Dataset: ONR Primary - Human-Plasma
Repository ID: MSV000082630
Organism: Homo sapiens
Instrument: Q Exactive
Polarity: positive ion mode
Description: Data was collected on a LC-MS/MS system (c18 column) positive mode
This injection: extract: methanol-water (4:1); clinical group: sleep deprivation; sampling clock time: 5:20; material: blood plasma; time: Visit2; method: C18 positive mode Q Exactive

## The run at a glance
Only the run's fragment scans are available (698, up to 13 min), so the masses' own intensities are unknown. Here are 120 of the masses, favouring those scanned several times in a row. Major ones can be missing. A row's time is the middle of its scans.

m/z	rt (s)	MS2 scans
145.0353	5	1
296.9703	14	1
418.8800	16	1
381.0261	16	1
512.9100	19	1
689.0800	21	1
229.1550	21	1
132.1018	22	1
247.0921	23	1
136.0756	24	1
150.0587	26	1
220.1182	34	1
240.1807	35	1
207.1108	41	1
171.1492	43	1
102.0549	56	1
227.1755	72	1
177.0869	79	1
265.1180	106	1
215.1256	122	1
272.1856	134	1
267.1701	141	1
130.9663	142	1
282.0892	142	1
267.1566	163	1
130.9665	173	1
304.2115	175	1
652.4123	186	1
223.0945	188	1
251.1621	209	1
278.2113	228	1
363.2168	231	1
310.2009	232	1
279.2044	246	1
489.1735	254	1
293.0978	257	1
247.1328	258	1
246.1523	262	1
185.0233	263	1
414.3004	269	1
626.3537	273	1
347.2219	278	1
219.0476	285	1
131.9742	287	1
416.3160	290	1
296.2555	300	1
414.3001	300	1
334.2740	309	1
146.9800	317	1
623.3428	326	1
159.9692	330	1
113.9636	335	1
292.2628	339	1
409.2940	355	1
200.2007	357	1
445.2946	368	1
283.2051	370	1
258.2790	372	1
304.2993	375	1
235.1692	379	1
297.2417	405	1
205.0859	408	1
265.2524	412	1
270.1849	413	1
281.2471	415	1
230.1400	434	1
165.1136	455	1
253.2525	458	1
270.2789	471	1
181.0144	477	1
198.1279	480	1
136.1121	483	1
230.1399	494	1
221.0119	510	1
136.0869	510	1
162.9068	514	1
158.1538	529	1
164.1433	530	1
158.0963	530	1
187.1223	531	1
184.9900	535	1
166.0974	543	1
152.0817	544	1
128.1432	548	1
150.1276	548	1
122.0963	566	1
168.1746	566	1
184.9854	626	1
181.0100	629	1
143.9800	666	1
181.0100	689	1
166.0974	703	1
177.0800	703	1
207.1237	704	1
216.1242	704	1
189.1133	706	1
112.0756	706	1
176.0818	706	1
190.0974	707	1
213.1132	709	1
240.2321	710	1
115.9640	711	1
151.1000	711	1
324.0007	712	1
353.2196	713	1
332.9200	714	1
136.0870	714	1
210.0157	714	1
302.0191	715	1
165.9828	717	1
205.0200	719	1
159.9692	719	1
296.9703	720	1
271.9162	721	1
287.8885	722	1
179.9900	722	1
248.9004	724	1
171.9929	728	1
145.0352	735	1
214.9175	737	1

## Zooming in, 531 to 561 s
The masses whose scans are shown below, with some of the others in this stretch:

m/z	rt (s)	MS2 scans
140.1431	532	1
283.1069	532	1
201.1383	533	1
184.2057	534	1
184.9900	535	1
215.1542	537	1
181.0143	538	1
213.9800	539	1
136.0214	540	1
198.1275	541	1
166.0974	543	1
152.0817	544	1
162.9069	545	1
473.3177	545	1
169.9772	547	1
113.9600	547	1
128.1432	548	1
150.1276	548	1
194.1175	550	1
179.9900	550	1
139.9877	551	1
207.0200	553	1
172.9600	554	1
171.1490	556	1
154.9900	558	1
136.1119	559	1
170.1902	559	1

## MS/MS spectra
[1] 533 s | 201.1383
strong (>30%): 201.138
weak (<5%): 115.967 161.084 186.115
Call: Ion C13H17N2+, likely [M+H]+ of C13H16N2; structure open.

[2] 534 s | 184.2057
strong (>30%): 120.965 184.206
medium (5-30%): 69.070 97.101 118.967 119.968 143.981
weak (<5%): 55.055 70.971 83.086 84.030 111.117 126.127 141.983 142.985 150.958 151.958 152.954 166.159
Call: Tentative composition C12H26N+. The call may need more than this one scan.

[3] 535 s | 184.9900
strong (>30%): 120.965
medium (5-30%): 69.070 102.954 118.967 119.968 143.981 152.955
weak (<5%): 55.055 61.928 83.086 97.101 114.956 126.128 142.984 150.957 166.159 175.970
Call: Reads as inorganic or metal-containing ion. Estimated probability 0.80.

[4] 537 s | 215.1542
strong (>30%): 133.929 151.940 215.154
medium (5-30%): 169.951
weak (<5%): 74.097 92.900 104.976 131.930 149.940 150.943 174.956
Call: Reads as inorganic or metal-containing ion. Estimated probability 0.80.

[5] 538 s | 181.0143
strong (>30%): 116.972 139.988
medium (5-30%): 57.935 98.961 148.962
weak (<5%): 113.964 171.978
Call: Reads as inorganic or metal-containing ion. Estimated probability 0.80.

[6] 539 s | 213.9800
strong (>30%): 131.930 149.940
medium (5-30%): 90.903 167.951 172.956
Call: Reads as inorganic or metal-containing ion. Estimated probability 0.80.

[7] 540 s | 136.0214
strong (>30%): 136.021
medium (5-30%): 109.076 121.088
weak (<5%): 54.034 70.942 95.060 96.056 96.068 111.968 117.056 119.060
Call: Tentative composition C7H6NS+.

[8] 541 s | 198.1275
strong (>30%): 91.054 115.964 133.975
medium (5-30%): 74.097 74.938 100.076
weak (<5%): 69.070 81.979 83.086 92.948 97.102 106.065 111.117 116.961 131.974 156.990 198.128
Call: Ion formula C14H16N+; adduct and structure open. Much of the strong signal is not assigned to this ion.

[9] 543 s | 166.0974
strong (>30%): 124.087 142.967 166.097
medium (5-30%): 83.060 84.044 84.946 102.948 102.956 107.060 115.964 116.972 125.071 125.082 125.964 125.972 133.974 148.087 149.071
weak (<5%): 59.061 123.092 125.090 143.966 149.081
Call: Ion C8H12N3O+, likely [M+H]+ of C8H11N3O; structure open. Estimated probability 0.81.
Peak formulas, by exact mass:
59.061: C2H7N2+
83.060: C4H7N2+ (loss of C4H5NO)
84.044: C4H6NO+ (loss of C4H6N2)
107.060: C6H7N2+ (loss of C2H5NO)
123.092: C7H11N2+ (loss of HNCO)
124.087: C6H10N3+ (loss of C2H2O)
125.071: C6H9N2O+ (loss of C2H3N)
148.087: C8H10N3+ (loss of H2O)
149.071: C8H9N2O+ (loss of NH3)
166.097: C8H12N3O+ (precursor)

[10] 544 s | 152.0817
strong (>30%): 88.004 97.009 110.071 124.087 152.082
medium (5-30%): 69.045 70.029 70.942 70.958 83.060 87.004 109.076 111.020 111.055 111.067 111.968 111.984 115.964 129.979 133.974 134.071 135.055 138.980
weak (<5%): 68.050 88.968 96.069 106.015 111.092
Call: Tentative composition C7H10N3O+.

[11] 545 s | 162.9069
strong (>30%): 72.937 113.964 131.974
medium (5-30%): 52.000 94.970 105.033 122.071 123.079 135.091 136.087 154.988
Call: Reads as inorganic or metal-containing ion. Estimated probability 0.80.

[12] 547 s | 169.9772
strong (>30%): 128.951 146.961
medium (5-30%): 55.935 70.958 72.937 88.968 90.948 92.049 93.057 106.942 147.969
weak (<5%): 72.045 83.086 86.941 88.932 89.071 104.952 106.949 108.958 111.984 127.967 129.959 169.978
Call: Reads as inorganic or metal-containing ion. Estimated probability 0.80.

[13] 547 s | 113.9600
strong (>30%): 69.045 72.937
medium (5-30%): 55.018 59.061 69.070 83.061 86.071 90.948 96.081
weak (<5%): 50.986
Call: Reads as inorganic or metal-containing ion. Estimated probability 0.80.

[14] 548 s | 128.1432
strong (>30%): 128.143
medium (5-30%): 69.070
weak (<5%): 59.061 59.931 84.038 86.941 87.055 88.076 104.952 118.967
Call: Ion formula C8H18N+; adduct and structure open. Estimated probability 0.98.
Peak formulas, by exact mass:
69.070: C5H9+ (loss of C3H9N)
128.143: C8H18N+ (precursor)

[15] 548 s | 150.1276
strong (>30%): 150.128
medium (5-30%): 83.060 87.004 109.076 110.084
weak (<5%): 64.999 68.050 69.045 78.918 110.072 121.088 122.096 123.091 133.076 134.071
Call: Tentative composition C10H16N+.

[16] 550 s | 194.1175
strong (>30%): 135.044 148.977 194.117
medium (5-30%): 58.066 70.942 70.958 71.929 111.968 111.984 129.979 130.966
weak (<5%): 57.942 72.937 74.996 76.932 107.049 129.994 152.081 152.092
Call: [M]+ of C11H16NO2; best candidate, uncertain: (4-carboxyphenyl)methyl-trimethylazanium, C[N+](C)(C)Cc1ccc(C(=O)O)cc1.

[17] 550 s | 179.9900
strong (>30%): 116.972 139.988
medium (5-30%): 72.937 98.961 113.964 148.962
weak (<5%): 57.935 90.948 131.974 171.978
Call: Reads as inorganic or metal-containing ion. Estimated probability 0.80.

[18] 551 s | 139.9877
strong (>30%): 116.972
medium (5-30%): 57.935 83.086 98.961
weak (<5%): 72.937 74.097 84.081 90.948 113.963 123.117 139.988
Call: Reads as inorganic or metal-containing ion. A better scan would help confirm this. Estimated probability 0.78.

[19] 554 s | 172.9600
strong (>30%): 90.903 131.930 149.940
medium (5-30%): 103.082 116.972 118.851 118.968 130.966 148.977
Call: Reads as inorganic or metal-containing ion. Estimated probability 0.80.

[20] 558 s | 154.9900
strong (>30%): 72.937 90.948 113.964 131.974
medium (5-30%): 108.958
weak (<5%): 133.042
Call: Reads as inorganic or metal-containing ion. Estimated probability 0.80.

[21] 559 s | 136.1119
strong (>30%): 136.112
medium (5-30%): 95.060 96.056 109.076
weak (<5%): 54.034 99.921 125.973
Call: Tentative composition C9H14N+.

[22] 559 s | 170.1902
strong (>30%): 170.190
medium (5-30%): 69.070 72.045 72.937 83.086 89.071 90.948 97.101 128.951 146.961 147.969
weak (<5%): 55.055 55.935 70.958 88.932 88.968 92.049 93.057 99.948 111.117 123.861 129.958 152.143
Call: Ion formula C11H24N+; adduct and structure open.

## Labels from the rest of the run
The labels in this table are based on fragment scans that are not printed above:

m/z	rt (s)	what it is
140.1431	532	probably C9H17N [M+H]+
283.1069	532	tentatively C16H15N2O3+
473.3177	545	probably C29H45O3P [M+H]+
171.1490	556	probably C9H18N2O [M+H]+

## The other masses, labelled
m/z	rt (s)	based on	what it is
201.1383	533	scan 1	probably C13H16N2 [M+H]+
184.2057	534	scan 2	tentatively C12H26N+
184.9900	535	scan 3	probably an inorganic or metal-containing ion
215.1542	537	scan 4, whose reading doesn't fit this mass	unknown
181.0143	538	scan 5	probably an inorganic or metal-containing ion
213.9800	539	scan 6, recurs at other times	probably an inorganic or metal-containing ion (perhaps background, or a peak's tail)
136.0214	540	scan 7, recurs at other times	tentatively C7H6NS+ (perhaps background, or a peak's tail)
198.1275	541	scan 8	probably C14H16N+ (the spectrum may be mixed)
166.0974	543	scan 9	probably C8H11N3O [M+H]+
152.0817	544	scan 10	tentatively C7H10N3O+
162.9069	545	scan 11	probably an inorganic or metal-containing ion
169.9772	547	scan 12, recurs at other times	probably an inorganic or metal-containing ion (perhaps background, or a peak's tail)
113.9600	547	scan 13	probably an inorganic or metal-containing ion
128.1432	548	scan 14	C8H18N+
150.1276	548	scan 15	tentatively C10H16N+
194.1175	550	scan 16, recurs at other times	tentatively (4-carboxyphenyl)methyl-trimethylazanium, C11H16NO2 [M]+, usually a lab contaminant (perhaps background, or a peak's tail)
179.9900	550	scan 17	probably an inorganic or metal-containing ion
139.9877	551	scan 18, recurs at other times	probably an inorganic or metal-containing ion (perhaps background, or a peak's tail)
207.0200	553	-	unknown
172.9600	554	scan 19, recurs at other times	probably an inorganic or metal-containing ion (perhaps background, or a peak's tail)
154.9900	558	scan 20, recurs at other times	probably an inorganic or metal-containing ion (perhaps background, or a peak's tail)
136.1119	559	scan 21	tentatively C9H14N+
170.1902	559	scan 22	probably C11H24N+